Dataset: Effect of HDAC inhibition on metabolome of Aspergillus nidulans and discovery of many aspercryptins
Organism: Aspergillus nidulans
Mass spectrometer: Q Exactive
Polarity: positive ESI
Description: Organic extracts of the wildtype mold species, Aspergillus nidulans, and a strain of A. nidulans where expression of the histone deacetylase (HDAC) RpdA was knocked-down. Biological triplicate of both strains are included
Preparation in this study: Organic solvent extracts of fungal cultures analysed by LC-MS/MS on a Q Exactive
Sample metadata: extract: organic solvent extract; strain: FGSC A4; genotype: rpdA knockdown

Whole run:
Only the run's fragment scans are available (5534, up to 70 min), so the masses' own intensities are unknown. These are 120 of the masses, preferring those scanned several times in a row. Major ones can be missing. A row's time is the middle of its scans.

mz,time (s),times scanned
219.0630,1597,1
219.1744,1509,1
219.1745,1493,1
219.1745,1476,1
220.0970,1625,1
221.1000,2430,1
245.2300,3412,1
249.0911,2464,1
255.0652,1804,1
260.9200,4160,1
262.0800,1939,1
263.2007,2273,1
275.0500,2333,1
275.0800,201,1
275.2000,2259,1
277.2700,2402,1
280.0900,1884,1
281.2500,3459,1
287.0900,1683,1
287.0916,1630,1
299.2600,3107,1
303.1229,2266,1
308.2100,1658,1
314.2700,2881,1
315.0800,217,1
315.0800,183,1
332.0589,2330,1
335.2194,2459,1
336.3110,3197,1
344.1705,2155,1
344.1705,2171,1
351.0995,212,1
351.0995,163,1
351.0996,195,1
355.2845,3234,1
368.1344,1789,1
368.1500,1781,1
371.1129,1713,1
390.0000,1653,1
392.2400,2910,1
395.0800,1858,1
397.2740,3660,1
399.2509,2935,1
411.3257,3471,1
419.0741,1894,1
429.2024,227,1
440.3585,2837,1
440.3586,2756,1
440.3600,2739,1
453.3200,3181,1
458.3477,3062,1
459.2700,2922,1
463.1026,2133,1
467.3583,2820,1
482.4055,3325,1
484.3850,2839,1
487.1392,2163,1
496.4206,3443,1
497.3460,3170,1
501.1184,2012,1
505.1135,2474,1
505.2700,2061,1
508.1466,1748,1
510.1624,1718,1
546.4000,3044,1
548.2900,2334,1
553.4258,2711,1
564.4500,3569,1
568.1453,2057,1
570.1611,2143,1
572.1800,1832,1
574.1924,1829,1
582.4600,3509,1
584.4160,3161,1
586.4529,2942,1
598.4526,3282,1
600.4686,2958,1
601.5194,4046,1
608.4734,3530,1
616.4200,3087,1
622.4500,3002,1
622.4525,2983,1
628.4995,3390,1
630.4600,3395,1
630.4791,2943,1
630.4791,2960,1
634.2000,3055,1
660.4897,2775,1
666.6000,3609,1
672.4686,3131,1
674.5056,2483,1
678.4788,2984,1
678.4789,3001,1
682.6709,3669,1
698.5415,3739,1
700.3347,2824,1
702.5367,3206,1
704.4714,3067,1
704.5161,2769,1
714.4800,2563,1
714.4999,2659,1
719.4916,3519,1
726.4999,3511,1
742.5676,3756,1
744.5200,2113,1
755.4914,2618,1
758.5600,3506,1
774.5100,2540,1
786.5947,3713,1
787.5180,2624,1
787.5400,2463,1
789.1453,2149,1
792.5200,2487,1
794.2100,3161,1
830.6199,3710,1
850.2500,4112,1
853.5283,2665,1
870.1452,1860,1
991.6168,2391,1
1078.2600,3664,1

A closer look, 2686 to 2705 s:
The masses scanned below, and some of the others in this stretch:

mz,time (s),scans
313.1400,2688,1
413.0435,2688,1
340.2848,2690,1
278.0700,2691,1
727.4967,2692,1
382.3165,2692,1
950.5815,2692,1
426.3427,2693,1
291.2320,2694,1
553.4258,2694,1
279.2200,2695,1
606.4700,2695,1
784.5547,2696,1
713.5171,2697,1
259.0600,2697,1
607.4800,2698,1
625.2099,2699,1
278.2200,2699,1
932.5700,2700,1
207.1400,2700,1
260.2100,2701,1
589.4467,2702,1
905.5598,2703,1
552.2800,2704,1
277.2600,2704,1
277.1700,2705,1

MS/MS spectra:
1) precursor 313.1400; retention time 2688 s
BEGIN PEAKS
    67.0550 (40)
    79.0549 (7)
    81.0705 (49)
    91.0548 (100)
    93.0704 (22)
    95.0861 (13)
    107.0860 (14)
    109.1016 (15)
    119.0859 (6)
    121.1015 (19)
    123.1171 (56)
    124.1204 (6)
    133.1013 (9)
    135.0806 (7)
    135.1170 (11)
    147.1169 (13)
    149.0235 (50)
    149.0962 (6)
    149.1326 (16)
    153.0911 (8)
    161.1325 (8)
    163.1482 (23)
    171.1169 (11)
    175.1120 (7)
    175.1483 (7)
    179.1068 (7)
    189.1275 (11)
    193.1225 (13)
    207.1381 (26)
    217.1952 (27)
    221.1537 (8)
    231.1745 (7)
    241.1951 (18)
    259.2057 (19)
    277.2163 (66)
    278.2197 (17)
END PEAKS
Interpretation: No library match. No formula scored well. Fragments with one fitting formula: 171.1169 C13H15+, 163.1482 C12H19+, 161.1325 C12H17+, 149.1326 C11H17+, 147.1169 C11H15+, 135.1170 C10H15+, 133.1013 C10H13+, 123.1171 C9H15+, 121.1015 C9H13+, 119.0859 C9H11+, 109.1016 C8H13+, 107.0860 C8H11+, 95.0861 C7H11+, 93.0704 C7H9+, 91.0548 C7H7+, 81.0705 C6H9+, 79.0549 C6H7+, 67.0550 C5H7+. Commonly read as 91.0548 (benzyl or tropylium), though other structures fit.

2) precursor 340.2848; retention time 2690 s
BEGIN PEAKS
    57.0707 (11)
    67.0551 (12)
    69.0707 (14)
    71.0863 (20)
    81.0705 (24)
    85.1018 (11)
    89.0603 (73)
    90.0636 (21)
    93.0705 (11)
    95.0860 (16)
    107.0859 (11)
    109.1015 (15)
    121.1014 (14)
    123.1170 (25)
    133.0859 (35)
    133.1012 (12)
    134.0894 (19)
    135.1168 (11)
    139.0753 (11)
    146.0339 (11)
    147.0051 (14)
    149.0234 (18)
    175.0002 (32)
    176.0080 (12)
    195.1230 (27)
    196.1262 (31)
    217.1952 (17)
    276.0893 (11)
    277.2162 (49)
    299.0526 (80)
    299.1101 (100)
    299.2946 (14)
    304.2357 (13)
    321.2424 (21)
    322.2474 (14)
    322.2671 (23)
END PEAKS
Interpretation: C20H38NO3+; most likely C20H34O3 as [M+NH4]+. No structure assigned.

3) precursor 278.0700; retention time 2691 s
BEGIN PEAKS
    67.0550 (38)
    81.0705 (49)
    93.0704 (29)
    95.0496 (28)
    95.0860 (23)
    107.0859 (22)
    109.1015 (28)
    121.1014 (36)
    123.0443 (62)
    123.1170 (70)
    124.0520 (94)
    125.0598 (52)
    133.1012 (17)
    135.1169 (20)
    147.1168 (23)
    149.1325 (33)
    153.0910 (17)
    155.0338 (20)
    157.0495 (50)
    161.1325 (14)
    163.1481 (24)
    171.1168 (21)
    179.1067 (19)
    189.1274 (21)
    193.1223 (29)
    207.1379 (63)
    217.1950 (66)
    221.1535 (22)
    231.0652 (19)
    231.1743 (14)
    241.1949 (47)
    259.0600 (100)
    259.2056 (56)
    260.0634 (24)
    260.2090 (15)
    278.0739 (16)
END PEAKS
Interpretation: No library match. No formula scored well. Fragments with one fitting formula: 133.1012 C10H13+, 123.1170 C9H15+, 123.0443 C7H7O2+, 121.1014 C9H13+, 109.1015 C8H13+, 107.0859 C8H11+, 95.0860 C7H11+, 95.0496 C6H7O+, 93.0704 C7H9+, 81.0705 C6H9+, 67.0550 C5H7+.

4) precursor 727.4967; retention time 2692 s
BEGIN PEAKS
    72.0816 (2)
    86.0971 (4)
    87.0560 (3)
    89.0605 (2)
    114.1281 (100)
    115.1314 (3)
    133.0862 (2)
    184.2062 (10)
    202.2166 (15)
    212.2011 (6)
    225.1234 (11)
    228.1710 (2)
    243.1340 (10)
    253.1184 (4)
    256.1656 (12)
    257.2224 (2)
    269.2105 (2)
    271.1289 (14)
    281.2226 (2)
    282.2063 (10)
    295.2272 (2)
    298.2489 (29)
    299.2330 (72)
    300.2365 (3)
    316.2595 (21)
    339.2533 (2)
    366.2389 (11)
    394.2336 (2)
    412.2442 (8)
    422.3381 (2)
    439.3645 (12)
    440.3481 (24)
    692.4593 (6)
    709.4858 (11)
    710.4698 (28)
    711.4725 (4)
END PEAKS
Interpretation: Ion formula probably C36H67N6O9+. Estimated probability 0.59.
Peak assignments:
- m/z 114.1281 C7H16N+
- m/z 184.2062 C12H26N+
- m/z 202.2166 C12H28NO+
- m/z 212.2011 C13H26NO+
- m/z 225.1234 C11H17N2O3+
- m/z 243.1340 C11H19N2O4+
- m/z 256.1656 C12H22N3O3+
- m/z 271.1289 C12H19N2O5+
- m/z 282.2063 C16H28NO3+
- m/z 298.2489 C16H32N3O2+
- m/z 299.2330 C16H31N2O3+
- m/z 316.2595 C16H34N3O3+
- m/z 366.2389 C19H32N3O4+
- m/z 439.3645 C24H47N4O3+
- m/z 692.4593 C36H62N5O8+ (H2O + NH3 lost)
- m/z 709.4858 C36H65N6O8+ (H2O lost)
- m/z 710.4698 C36H64N5O9+ (NH3 lost)

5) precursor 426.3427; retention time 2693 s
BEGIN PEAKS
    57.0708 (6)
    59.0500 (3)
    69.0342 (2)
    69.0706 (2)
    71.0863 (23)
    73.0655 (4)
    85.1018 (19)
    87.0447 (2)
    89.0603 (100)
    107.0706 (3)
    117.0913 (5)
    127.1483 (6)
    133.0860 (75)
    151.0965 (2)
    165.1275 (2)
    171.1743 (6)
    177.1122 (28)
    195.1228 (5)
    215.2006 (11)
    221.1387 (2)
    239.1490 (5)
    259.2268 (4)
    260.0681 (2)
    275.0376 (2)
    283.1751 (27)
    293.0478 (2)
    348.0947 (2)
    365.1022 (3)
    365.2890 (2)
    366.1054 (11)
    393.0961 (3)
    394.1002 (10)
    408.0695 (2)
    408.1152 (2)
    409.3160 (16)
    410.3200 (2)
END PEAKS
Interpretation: Tentatively CCCCCCCCCOCCOCCOCCOCCOCCOCCO (C21H44O7, [M+NH4]+). Estimated probability 0.63.
Peak assignments:
- m/z 57.0708 C4H9+
- m/z 71.0863 C5H11+
- m/z 73.0655 C4H9O+
- m/z 85.1018 C6H13+
- m/z 89.0603 C4H9O2+
- m/z 117.0913 C6H13O2+
- m/z 127.1483 C9H19+
- m/z 133.0860 C6H13O3+
- m/z 171.1743 C11H23O+
- m/z 177.1122 C8H17O4+
- m/z 195.1228 C8H19O5+
- m/z 215.2006 C13H27O2+
- m/z 239.1490 C10H23O6+
- m/z 283.1751 C12H27O7+
- m/z 409.3160 C21H45O7+ (NH3 lost)
Structure candidates for C21H44O7 [M+NH4]+, most likely first:
- CCCCCCCCCOCCOCCOCCOCCOCCOCCO 0.63
- not listed 0.37

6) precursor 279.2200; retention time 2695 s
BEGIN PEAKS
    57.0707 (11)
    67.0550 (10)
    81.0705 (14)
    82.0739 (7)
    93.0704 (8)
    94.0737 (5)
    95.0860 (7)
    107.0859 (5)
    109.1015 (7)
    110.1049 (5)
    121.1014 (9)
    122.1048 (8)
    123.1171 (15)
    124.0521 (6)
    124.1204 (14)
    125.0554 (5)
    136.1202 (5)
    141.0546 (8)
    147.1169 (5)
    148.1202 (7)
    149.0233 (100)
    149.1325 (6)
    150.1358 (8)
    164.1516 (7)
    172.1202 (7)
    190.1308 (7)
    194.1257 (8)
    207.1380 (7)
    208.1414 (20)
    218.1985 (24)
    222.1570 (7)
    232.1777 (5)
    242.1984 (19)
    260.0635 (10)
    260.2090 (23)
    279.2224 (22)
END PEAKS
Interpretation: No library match. No formula scored well. Fragments with one fitting formula: 67.0550 C5H7+, 57.0707 C4H9+.

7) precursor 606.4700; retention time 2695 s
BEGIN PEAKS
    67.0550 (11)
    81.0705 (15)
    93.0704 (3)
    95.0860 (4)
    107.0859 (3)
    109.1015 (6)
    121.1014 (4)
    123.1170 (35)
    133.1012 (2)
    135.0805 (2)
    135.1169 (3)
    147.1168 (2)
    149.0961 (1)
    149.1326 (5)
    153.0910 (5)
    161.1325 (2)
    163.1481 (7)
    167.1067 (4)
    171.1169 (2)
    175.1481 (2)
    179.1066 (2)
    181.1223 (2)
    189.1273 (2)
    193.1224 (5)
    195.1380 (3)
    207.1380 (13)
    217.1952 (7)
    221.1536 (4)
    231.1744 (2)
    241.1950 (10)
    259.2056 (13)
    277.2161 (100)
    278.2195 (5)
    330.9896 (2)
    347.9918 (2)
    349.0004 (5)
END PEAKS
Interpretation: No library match. No formula scored well. Fragments with one fitting formula: 163.1481 C12H19+, 149.1326 C11H17+, 123.1170 C9H15+, 109.1015 C8H13+, 81.0705 C6H9+, 67.0550 C5H7+.

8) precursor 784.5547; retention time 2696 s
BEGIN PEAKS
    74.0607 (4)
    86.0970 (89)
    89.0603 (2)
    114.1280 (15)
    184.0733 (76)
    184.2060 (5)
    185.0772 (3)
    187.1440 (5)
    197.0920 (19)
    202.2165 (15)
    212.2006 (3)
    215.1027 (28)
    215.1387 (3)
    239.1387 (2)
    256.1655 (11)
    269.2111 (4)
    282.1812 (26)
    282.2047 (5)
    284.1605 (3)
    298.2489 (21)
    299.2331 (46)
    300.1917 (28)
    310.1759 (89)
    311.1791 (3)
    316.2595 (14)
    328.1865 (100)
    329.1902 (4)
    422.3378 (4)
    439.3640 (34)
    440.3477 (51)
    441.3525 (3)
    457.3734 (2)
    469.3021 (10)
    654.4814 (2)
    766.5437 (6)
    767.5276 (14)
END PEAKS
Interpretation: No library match. No formula scored well. Mass differences fit NH3 to 767.5276. Fragments with one fitting formula: 114.1280 C7H16N+, 86.0970 C5H12N+.

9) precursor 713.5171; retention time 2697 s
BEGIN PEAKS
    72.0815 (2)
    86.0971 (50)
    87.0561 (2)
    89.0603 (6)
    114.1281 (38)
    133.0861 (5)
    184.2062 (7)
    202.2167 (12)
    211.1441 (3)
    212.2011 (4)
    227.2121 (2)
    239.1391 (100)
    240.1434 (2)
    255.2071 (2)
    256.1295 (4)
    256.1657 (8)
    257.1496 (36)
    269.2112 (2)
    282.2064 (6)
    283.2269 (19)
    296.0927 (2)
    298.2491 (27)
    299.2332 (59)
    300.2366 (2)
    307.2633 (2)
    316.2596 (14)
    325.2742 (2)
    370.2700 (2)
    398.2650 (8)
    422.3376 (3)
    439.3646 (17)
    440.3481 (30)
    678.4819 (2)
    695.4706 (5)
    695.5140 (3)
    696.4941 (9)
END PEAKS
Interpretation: Ion formula probably C36H69N6O8+. Estimated probability 0.53.
Peak assignments:
- m/z 86.0971 C5H12N+
- m/z 114.1281 C7H16N+
- m/z 184.2062 C12H26N+
- m/z 202.2167 C12H28NO+
- m/z 212.2011 C13H26NO+
- m/z 239.1391 C12H19N2O3+
- m/z 256.1657 C12H22N3O3+
- m/z 257.1496 C12H21N2O4+
- m/z 282.2064 C16H28NO3+
- m/z 283.2269 C17H31O3+
- m/z 298.2491 C16H32N3O2+
- m/z 299.2332 C16H31N2O3+
- m/z 316.2596 C16H34N3O3+
- m/z 439.3646 C24H47N4O3+
- m/z 696.4941 C36H66N5O8+ (NH3 lost)

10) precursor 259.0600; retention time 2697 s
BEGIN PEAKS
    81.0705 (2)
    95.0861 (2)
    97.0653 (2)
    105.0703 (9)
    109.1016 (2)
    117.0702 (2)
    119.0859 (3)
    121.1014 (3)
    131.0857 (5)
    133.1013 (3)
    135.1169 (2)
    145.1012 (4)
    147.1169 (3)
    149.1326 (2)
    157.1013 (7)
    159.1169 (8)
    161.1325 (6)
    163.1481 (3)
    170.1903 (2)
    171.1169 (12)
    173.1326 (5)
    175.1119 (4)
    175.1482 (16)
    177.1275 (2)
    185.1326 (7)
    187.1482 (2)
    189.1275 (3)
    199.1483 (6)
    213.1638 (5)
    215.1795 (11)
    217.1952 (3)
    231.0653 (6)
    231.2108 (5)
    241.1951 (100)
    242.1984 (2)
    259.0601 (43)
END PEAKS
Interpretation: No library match. No formula scored well. Fragments with one fitting formula: 105.0703 C8H9+.

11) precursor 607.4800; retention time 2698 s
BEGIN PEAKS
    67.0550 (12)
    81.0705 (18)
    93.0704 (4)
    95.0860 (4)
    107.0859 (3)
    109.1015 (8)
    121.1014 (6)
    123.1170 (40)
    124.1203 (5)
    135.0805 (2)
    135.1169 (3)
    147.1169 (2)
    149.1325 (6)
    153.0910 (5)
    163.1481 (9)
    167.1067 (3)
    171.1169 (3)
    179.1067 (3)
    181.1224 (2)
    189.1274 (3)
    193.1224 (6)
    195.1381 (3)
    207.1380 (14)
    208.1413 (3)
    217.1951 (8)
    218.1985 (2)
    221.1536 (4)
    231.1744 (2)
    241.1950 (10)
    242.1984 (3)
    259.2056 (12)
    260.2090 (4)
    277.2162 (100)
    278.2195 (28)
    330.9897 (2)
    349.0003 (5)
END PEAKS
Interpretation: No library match. Candidate ion formulas, none certain: C33H67O9+ 0.13. Fragments with one fitting formula: 163.1481 C12H19+, 149.1325 C11H17+, 123.1170 C9H15+, 121.1014 C9H13+, 109.1015 C8H13+, 81.0705 C6H9+, 67.0550 C5H7+.

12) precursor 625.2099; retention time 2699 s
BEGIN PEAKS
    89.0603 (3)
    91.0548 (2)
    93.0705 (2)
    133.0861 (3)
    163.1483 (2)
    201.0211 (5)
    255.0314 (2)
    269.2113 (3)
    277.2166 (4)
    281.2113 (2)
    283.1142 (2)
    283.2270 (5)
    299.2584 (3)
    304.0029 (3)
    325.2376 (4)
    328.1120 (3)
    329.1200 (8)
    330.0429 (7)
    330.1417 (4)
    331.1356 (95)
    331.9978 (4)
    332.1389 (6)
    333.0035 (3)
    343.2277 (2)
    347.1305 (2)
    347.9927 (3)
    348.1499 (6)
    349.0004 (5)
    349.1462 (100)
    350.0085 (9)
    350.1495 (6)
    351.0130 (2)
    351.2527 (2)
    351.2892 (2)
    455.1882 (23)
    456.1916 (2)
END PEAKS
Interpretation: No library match. Candidate ion formulas, none certain: C24H37N2O17+ 0.10.

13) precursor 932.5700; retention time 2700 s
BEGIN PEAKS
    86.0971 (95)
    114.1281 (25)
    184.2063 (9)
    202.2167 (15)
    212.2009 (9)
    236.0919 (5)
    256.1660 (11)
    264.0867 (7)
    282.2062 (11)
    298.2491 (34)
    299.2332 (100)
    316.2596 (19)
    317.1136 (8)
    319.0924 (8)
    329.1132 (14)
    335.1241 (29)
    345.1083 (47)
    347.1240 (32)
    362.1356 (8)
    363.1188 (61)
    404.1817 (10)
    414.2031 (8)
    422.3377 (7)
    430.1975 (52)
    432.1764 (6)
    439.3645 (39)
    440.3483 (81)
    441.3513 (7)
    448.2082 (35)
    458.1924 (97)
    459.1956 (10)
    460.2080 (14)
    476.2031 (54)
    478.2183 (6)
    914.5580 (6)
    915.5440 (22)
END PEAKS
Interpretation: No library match. No formula scored well. Mass differences fit NH3 to 915.5440. Fragments with one fitting formula: 114.1281 C7H16N+, 86.0971 C5H12N+. Commonly read as 86.0971 (leucine or isoleucine immonium), though other structures fit.

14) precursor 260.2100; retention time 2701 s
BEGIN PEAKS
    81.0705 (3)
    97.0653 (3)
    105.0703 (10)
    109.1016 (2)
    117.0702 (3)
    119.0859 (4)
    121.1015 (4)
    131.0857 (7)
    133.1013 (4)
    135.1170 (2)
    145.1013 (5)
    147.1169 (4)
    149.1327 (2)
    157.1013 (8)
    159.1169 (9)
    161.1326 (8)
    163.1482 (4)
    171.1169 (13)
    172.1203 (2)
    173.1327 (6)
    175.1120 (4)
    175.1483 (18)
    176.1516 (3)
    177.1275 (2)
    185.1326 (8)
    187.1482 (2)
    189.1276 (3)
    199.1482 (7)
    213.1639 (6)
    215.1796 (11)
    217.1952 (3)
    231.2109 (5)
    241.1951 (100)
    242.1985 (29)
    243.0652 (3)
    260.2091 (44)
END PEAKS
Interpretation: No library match. No formula scored well.

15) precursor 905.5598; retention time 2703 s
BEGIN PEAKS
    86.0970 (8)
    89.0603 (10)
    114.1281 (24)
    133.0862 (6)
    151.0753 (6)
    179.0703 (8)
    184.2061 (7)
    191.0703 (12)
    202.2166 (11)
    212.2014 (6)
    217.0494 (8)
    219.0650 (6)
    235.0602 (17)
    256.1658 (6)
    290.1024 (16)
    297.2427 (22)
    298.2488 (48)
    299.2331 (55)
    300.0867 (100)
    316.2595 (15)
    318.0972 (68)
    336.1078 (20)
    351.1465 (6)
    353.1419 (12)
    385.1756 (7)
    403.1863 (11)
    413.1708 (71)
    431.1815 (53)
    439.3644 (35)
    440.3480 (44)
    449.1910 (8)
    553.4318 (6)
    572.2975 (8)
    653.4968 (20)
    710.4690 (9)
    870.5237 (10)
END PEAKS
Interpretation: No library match. No formula scored well. Mass differences fit H2O + NH3 to 870.5237. Fragments with one fitting formula: 133.0862 C6H13O3+, 114.1281 C7H16N+, 89.0603 C4H9O2+, 86.0970 C5H12N+.

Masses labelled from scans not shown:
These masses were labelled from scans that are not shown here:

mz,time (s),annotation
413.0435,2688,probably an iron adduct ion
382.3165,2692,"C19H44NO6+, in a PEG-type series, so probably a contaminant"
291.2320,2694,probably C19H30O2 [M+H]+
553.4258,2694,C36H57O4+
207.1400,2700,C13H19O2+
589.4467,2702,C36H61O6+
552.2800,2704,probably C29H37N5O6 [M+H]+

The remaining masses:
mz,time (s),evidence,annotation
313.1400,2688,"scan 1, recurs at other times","no label (perhaps background, or a peak's tail)"
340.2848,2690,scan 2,probably C20H34O3 [M+NH4]+
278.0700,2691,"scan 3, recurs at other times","no label (perhaps background, or a peak's tail)"
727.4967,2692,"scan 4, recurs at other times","tentatively C36H67N6O9+ (perhaps background, or a peak's tail)"
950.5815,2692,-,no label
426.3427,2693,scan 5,"tentatively CCCCCCCCCOCCOCCOCCOCCOCCOCCO, C21H44O7 [M+NH4]+, usually a lab contaminant"
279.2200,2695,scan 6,no label
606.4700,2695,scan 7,no label
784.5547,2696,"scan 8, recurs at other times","no label (perhaps background, or a peak's tail)"
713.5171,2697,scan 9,tentatively C36H69N6O8+
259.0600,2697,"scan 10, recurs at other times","no label (perhaps background, or a peak's tail)"
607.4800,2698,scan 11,no label
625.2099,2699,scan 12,no label
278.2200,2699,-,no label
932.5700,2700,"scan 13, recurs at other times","no label (perhaps background, or a peak's tail)"
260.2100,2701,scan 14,no label
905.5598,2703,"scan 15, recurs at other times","no label (perhaps background, or a peak's tail)"
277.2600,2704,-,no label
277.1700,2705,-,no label